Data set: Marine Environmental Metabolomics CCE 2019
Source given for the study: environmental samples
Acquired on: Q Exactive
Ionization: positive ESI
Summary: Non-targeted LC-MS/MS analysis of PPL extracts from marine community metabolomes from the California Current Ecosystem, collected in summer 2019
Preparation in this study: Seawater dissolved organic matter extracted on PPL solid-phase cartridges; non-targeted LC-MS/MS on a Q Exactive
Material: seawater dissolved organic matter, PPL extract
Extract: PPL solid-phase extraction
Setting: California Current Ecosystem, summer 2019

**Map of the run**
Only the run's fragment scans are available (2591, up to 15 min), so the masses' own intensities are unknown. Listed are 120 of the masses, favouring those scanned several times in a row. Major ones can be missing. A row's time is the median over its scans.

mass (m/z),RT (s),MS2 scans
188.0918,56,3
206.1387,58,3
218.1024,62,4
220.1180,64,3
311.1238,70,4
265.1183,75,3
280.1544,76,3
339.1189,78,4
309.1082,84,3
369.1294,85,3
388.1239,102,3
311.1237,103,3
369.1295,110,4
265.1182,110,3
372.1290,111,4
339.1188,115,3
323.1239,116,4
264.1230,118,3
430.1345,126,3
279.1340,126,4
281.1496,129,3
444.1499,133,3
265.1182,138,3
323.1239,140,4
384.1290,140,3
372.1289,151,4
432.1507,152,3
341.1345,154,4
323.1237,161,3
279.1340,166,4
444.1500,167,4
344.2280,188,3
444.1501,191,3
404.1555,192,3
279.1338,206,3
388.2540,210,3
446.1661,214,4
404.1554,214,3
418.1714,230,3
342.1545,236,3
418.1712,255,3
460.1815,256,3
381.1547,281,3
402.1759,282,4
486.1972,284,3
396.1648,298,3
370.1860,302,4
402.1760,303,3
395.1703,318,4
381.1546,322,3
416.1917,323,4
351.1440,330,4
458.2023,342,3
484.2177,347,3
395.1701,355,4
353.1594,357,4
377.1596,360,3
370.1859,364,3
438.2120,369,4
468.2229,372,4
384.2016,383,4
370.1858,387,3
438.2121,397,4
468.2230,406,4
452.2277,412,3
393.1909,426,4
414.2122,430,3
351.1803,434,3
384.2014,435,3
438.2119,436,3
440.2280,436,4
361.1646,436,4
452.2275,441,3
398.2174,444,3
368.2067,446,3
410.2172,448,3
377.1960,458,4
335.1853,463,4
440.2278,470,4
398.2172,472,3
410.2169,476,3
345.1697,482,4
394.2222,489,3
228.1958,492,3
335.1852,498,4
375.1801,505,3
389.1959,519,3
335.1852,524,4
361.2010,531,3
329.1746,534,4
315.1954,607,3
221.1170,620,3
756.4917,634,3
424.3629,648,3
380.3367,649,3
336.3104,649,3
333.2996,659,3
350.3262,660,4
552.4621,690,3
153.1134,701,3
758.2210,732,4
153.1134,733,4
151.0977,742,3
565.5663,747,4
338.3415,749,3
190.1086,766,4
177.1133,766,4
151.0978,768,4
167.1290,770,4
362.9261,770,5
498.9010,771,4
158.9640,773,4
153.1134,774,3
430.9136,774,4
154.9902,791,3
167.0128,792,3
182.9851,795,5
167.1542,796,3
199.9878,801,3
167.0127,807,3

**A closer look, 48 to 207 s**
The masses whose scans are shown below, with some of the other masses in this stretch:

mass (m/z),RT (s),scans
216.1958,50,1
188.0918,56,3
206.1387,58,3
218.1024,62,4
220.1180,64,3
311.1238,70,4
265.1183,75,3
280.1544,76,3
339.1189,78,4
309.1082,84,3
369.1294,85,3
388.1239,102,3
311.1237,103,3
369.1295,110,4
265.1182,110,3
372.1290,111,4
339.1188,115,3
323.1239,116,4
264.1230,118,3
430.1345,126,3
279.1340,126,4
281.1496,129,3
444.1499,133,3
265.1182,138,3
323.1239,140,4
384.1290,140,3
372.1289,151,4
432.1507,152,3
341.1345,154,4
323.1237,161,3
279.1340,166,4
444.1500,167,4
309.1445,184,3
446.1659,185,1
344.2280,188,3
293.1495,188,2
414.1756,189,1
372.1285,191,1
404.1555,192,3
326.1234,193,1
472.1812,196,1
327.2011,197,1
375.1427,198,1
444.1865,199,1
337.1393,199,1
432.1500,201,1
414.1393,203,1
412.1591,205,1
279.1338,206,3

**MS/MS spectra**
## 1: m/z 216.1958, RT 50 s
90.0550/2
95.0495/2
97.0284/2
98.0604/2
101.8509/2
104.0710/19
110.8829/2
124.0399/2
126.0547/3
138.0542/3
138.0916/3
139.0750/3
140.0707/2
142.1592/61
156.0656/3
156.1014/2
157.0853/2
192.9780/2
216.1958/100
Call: Ion C12H26NO2+, likely [M+H]+ of C12H25NO2; structure open. Estimated probability 0.91. Likely class: Carboxylic acids and derivatives. This scan alone may not settle the call.
Assigned peaks:
  216.1958 = C12H26NO2+ (precursor)
  142.1592 = C9H20N+ (C3H6O2 lost)
  104.0710 = C4H10NO2+ (C8H16 lost)

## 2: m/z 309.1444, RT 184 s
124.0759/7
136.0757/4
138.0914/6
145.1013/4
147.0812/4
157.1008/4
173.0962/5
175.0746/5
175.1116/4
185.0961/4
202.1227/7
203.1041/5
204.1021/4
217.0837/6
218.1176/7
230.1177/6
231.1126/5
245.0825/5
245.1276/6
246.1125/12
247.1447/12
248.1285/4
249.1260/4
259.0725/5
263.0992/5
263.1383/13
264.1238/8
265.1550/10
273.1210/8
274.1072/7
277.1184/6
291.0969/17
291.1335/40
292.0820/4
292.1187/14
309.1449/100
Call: Composition C15H21N2O5+; not identified further. Estimated probability 0.99.
Assigned peaks:
  309.1449 = C15H21N2O5+ (precursor)
  292.1187 = C15H18NO5+ (NH3 lost)
  277.1184 = C14H17N2O4+ (CH4O lost)
  274.1072 = C15H16NO4+ (H2O + NH3 lost)
  265.1550 = C14H21N2O3+ (CO2 lost)
  264.1238 = C14H18NO4+ (CH3NO lost)
  248.1285 = C14H18NO3+ (CH3NO2 lost)
  247.1447 = C14H19N2O2+ (CH2O3 lost)
  246.1125 = C14H16NO3+ (CH5NO2 lost)
  245.0825 = C14H13O4+
  231.1126 = C13H15N2O2+ (C2H6O3 lost)
  230.1177 = C14H16NO2+ (CH5NO3 lost)
  218.1176 = C13H16NO2+ (C2H5NO3 lost)
  204.1021 = C12H14NO2+ (C3H7NO3 lost)
  203.1041 = C8H15N2O4+ (C7H6O lost)
  202.1227 = C13H16NO+ (C2H5NO4 lost)
  185.0961 = C13H13O+ (C2H8N2O4 lost)
  175.1116 = C12H15O+ (C3H6N2O4 lost)
  147.0812 = C10H11O+ (C5H10N2O4 lost)
  138.0914 = C8H12NO+ (C7H9NO4 lost)
  136.0757 = C8H10NO+ (C7H11NO4 lost)
  124.0759 = C7H10NO+ (C8H11NO4 lost)

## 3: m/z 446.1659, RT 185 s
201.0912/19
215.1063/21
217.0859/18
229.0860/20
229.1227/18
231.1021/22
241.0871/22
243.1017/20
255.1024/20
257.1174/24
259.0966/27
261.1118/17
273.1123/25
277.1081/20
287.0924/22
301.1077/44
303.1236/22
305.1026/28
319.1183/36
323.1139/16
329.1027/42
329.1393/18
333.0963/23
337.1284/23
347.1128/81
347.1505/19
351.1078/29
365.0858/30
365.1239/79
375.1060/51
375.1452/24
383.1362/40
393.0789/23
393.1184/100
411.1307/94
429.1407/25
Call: Ion C19H28NO11+, likely [M+NH4]+ of C19H24O11; structure open. Estimated probability 0.89.
Assigned peaks:
  429.1407 = C19H25O11+ (NH3 lost)
  411.1307 = C19H23O10+ (H2O + NH3 lost)
  393.1184 = C19H21O9+ (2 H2O + NH3 lost)
  383.1362 = C18H23O9+ (CH5NO2 lost)
  365.1239 = C18H21O8+
  351.1078 = C17H19O8+
  347.1128 = C18H19O7+
  337.1284 = C17H21O7+ (C2H7NO4 lost)
  329.1027 = C18H17O6+
  323.1139 = C16H19O7+ (C3H9NO4 lost)
  319.1183 = C17H19O6+
  305.1026 = C16H17O6+
  303.1236 = C17H19O5+
  301.1077 = C17H17O5+
  287.0924 = C16H15O5+
  277.1081 = C15H17O5+ (C4H11NO6 lost)
  273.1123 = C16H17O4+
  257.1174 = C16H17O3+
  255.1024 = C16H15O3+
  243.1017 = C15H15O3+
  241.0871 = C15H13O3+
  231.1021 = C14H15O3+
  229.1227 = C15H17O2+
  229.0860 = C14H13O3+
  217.0859 = C13H13O3+
  215.1063 = C14H15O2+
  201.0912 = C13H13O2+

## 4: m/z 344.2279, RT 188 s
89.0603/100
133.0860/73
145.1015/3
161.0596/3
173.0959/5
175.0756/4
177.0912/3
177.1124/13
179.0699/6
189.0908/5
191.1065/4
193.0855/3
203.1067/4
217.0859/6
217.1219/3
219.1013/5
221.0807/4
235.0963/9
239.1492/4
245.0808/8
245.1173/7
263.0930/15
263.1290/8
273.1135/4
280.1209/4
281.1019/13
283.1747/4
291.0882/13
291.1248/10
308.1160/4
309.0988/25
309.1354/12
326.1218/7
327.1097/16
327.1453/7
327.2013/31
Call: [M+NH4]+ of C14H30O8; probably heptaethylene glycol, OCCOCCOCCOCCOCCOCCOCCO or a near isomer. Estimated probability 0.90.
Chance of each structure for C14H30O8 [M+NH4]+:
  heptaethylene glycol, OCCOCCOCCOCCOCCOCCOCCO: 0.15
  other: 0.85
Assigned peaks:
  327.2013 = C14H31O8+ (NH3 lost)
  189.0908 = C12H13O2+
  179.0699 = C10H11O3+
  177.1124 = C8H17O4+
  89.0603 = C4H9O2+

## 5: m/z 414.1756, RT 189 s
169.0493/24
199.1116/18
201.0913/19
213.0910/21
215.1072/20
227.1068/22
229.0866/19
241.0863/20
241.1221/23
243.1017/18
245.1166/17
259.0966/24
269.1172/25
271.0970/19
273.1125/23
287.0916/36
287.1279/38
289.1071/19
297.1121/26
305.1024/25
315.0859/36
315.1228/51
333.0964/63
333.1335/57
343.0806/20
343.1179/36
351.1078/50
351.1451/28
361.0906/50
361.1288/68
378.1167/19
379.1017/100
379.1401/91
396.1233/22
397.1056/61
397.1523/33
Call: Ion C19H28NO9+, likely [M+NH4]+ of C19H24O9; structure open. Estimated probability 0.97.
Assigned peaks:
  379.1401 = C19H23O8+ (H2O + NH3 lost)
  361.1288 = C19H21O7+ (2 H2O + NH3 lost)
  351.1451 = C18H23O7+ (CH5NO2 lost)
  351.1078 = C17H19O8+
  343.1179 = C19H19O6+
  333.1335 = C18H21O6+
  315.1228 = C18H19O5+
  305.1024 = C16H17O6+
  297.1121 = C18H17O4+
  289.1071 = C16H17O5+
  287.1279 = C17H19O4+
  287.0916 = C16H15O5+
  273.1125 = C16H17O4+
  271.0970 = C16H15O4+
  269.1172 = C17H17O3+
  241.1221 = C16H17O2+
  227.1068 = C15H15O2+
  215.1072 = C14H15O2+ (C5H13NO7 lost)
  213.0910 = C14H13O2+
  201.0913 = C13H13O2+
  199.1116 = C14H15O+
  169.0493 = C8H9O4+

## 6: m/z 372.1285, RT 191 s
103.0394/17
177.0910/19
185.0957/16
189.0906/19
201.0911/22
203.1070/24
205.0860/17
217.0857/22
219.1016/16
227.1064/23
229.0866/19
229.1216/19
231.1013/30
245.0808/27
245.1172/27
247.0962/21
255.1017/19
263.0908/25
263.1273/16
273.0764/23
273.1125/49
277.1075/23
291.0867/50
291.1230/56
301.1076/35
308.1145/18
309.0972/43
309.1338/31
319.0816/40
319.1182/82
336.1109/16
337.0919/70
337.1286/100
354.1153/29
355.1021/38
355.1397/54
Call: Composition C16H22NO9+; not identified further. Estimated probability 1.00.
Assigned peaks:
  337.0919 = C16H17O8+ (H2O + NH3 lost)
  319.0816 = C16H15O7+ (2 H2O + NH3 lost)
  309.0972 = C15H17O7+ (CH5NO2 lost)
  308.1145 = C15H18NO6+ (CH2O2 + H2O lost)
  291.0867 = C15H15O6+
  277.1075 = C15H17O5+ (CH5NO4 lost)
  273.0764 = C15H13O5+
  245.1172 = C15H17O3+ (CH5NO6 lost)
  245.0808 = C14H13O4+
  231.1013 = C14H15O3+ (C2H7NO6 lost)
  229.0866 = C14H13O3+
  227.1064 = C15H15O2+
  219.1016 = C13H15O3+ (C3H7NO6 lost)
  217.0857 = C13H13O3+ (C3H9NO6 lost)
  205.0860 = C12H13O3+ (C4H9NO6 lost)
  203.1070 = C13H15O2+ (C3H7NO7 lost)
  201.0911 = C13H13O2+ (C3H9NO7 lost)
  189.0906 = C12H13O2+ (C4H9NO7 lost)
  185.0957 = C13H13O+ (C3H9NO8 lost)
  177.0910 = C11H13O2+ (C5H9NO7 lost)
  103.0394 = C4H7O3+

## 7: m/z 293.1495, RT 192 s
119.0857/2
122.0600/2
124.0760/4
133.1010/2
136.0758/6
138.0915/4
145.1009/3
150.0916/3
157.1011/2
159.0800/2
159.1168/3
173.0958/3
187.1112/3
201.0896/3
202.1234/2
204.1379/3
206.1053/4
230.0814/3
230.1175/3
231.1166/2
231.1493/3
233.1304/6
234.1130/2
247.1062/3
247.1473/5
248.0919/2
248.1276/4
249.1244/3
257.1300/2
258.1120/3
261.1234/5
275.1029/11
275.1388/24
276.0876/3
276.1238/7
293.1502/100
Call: Composition C15H21N2O4+; not identified further.

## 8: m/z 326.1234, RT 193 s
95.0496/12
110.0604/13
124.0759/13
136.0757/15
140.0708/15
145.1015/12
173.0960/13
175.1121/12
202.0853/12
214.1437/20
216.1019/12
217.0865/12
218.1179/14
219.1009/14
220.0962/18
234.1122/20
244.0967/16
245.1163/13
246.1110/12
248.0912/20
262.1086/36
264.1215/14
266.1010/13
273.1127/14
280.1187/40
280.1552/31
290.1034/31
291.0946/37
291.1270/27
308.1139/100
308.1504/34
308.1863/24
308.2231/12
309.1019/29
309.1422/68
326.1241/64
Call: Ion C15H20NO7+, likely [M+H]+ of C15H19NO7; structure open.

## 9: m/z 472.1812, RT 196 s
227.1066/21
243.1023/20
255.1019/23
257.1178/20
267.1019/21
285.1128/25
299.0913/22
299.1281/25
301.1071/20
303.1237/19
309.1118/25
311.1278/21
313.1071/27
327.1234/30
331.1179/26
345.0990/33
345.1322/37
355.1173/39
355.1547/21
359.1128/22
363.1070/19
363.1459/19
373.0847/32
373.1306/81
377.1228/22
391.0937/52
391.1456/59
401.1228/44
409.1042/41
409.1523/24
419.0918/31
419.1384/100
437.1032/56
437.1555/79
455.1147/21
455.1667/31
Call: Ion C21H30NO11+, likely [M+NH4]+ of C21H26O11; structure open.

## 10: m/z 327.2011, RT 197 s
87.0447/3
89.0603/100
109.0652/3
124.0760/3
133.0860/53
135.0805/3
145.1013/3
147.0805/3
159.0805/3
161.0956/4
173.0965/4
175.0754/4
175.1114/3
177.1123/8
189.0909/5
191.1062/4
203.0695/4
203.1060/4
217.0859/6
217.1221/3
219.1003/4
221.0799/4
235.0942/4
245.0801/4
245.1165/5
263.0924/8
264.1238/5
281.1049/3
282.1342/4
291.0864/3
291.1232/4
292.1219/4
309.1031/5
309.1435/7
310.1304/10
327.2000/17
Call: Tentatively heptaethylene glycol, OCCOCCOCCOCCOCCOCCOCCO or a related isomer (C14H30O8, [M+H]+). Estimated probability 0.70.
Chance of each structure for C14H30O8 [M+H]+:
  heptaethylene glycol, OCCOCCOCCOCCOCCOCCOCCO: 0.14
  other: 0.86
Assigned peaks:
  327.2000 = C14H31O8+ (precursor)
  177.1123 = C8H17O4+ (C6H14O4 lost)
  89.0603 = C4H9O2+

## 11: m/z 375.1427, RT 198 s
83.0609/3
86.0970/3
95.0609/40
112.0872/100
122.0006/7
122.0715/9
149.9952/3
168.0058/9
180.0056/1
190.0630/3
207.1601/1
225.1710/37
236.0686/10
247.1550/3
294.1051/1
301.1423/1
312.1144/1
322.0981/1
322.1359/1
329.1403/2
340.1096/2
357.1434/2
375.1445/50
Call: Tentative composition C20H23O7+. Possibly formed in the source.

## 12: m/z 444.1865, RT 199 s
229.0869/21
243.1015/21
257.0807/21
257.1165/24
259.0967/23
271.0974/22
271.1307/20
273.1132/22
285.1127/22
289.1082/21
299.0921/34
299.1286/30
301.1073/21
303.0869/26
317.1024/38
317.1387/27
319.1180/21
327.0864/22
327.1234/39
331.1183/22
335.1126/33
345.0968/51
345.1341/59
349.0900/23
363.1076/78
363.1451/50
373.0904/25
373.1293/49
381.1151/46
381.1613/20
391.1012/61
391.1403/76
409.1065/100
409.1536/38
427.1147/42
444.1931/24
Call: Ion C20H30NO10+, likely [M+NH4]+ of C20H26O10; structure open. Estimated probability 0.95.
Assigned peaks:
  391.1403 = C20H23O8+ (2 H2O + NH3 lost)
  373.1293 = C20H21O7+
  363.1451 = C19H23O7+
  363.1076 = C18H19O8+
  345.1341 = C19H21O6+
  345.0968 = C18H17O7+
  335.1126 = C17H19O7+
  331.1183 = C18H19O6+
  327.1234 = C19H19O5+
  327.0864 = C18H15O6+
  319.1180 = C17H19O6+
  317.1387 = C18H21O5+
  317.1024 = C17H17O6+
  301.1073 = C17H17O5+
  299.1286 = C18H19O4+
  299.0921 = C17H15O5+
  285.1127 = C17H17O4+
  243.1015 = C15H15O3+
  229.0869 = C14H13O3+

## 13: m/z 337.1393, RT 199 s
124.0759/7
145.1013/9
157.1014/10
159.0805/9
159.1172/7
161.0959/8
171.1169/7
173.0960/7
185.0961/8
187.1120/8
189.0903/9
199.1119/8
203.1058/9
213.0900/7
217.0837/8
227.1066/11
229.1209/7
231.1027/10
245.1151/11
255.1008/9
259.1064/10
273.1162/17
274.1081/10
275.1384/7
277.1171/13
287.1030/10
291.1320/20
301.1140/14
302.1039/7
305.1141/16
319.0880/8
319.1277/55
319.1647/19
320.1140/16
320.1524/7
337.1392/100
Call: Tentative composition C16H21N2O6+. This scan alone may not settle the call.

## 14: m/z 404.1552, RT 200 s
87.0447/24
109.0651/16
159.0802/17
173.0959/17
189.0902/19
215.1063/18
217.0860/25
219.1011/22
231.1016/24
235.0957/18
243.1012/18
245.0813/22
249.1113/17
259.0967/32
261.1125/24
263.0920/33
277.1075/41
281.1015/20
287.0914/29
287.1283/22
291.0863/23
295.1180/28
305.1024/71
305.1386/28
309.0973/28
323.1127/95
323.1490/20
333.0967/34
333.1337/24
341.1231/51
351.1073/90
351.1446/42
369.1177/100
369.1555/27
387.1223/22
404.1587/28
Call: Ion C17H26NO10+, likely [M+NH4]+ of C17H22O10; structure open. Estimated probability 0.96.
Assigned peaks:
  404.1587 = C17H26NO10+ (precursor)
  351.1073 = C17H19O8+ (2 H2O + NH3 lost)
  341.1231 = C16H21O8+ (CH5NO2 lost)
  333.0967 = C17H17O7+
  323.1127 = C16H19O7+
  309.0973 = C15H17O7+
  305.1024 = C16H17O6+
  295.1180 = C15H19O6+ (C2H7NO4 lost)
  291.0863 = C15H15O6+
  287.0914 = C16H15O5+
  277.1075 = C15H17O5+
  263.0920 = C14H15O5+
  261.1125 = C15H17O4+
  259.0967 = C15H15O4+
  245.0813 = C14H13O4+
  231.1016 = C14H15O3+
  217.0860 = C13H13O3+
  215.1063 = C14H15O2+
  159.0802 = C11H11O+
  109.0651 = C7H9O+
  87.0447 = C4H7O2+

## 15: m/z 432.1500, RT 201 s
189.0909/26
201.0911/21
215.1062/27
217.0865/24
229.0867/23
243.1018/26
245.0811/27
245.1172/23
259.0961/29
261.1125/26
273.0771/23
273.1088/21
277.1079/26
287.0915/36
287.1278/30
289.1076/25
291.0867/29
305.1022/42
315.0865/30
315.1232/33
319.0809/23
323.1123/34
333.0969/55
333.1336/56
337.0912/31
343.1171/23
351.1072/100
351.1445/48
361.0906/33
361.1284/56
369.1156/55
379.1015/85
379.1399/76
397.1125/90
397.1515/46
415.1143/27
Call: Ion C18H26NO11+, likely [M+NH4]+ of C18H22O11; structure open.

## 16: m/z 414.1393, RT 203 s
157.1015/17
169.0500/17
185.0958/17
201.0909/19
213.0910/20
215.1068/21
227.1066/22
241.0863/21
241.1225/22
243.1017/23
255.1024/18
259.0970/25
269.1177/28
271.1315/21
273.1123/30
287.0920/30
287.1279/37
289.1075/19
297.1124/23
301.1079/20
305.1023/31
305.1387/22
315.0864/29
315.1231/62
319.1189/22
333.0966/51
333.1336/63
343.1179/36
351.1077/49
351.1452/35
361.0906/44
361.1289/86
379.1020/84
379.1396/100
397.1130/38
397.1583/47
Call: Ion C18H24NO10+, likely [M+NH4]+ of C18H20O10; structure open.

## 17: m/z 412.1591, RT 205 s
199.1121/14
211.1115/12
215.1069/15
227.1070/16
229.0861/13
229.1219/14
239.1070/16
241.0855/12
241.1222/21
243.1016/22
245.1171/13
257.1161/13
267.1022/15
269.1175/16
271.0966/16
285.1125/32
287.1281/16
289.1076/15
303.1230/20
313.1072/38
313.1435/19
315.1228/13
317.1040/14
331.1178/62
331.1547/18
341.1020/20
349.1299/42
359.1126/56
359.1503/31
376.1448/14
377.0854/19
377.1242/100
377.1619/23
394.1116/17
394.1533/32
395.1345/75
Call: Ion C19H26NO9+, likely [M+NH4]+ of C19H22O9; structure open. Estimated probability 0.88.
Assigned peaks:
  395.1345 = C19H23O9+ (NH3 lost)
  377.1242 = C19H21O8+ (H2O + NH3 lost)
  359.1126 = C19H19O7+ (2 H2O + NH3 lost)
  349.1299 = C18H21O7+ (CH5NO2 lost)
  341.1020 = C19H17O6+
  331.1178 = C18H19O6+
  317.1040 = C17H17O6+
  315.1228 = C18H19O5+
  313.1072 = C18H17O5+
  303.1230 = C17H19O5+ (C2H7NO4 lost)
  289.1076 = C16H17O5+ (C3H9NO4 lost)
  287.1281 = C17H19O4+ (C2H7NO5 lost)
  285.1125 = C17H17O4+
  271.0966 = C16H15O4+
  269.1175 = C17H17O3+
  267.1022 = C17H15O3+
  245.1171 = C15H17O3+ (C4H9NO6 lost)
  243.1016 = C15H15O3+ (C4H11NO6 lost)
  241.1222 = C16H17O2+ (C3H9NO7 lost)
  239.1070 = C16H15O2+
  229.0861 = C14H13O3+ (C5H13NO6 lost)
  227.1070 = C15H15O2+ (C4H11NO7 lost)
  215.1069 = C14H15O2+ (C5H11NO7 lost)
  211.1115 = C15H15O+
  199.1121 = C14H15O+

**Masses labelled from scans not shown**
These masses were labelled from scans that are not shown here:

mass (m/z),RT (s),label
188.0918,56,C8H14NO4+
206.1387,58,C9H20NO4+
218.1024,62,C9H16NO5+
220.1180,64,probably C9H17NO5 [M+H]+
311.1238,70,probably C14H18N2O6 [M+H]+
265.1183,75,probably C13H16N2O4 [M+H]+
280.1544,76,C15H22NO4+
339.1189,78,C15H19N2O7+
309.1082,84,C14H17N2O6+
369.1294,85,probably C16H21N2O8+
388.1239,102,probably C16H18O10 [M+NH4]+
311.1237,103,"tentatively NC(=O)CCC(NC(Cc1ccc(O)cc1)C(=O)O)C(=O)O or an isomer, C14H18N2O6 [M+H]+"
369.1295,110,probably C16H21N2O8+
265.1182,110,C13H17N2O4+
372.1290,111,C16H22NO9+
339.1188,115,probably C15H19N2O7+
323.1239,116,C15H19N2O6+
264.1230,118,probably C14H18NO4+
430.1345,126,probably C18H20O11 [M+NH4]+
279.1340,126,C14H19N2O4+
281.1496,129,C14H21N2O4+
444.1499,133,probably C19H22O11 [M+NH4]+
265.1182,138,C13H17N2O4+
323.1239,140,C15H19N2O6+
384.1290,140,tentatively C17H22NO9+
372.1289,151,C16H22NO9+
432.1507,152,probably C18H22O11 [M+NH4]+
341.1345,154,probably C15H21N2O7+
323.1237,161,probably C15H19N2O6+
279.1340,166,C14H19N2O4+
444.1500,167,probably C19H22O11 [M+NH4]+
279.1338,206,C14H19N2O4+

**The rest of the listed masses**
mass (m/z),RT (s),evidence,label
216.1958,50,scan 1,probably C12H25NO2 [M+H]+
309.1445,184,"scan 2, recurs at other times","C15H21N2O5+ (perhaps background, or a peak's tail)"
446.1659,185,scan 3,probably C19H24O11 [M+NH4]+
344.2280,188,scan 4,"likely heptaethylene glycol or an isomer, C14H30O8 [M+NH4]+, usually a lab contaminant"
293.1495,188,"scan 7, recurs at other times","probably C15H21N2O4+ (perhaps background, or a peak's tail)"
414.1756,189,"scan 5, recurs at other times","probably C19H24O9 [M+NH4]+ (perhaps background, or a peak's tail)"
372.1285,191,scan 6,C16H22NO9+
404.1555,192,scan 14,probably C17H22O10 [M+NH4]+
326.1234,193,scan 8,probably C15H19NO7 [M+H]+
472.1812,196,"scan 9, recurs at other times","probably C21H26O11 [M+NH4]+ (perhaps background, or a peak's tail)"
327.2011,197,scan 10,"tentatively heptaethylene glycol or an isomer, C14H30O8 [M+H]+, usually a lab contaminant"
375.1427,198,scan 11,tentatively C20H23O7+
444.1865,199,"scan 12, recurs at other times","probably C20H26O10 [M+NH4]+ (perhaps background, or a peak's tail)"
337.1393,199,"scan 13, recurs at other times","tentatively C16H21N2O6+ (perhaps background, or a peak's tail)"
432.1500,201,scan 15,probably C18H22O11 [M+NH4]+
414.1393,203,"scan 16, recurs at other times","probably C18H20O10 [M+NH4]+ (perhaps background, or a peak's tail)"
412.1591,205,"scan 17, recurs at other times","probably C19H22O9 [M+NH4]+ (perhaps background, or a peak's tail)"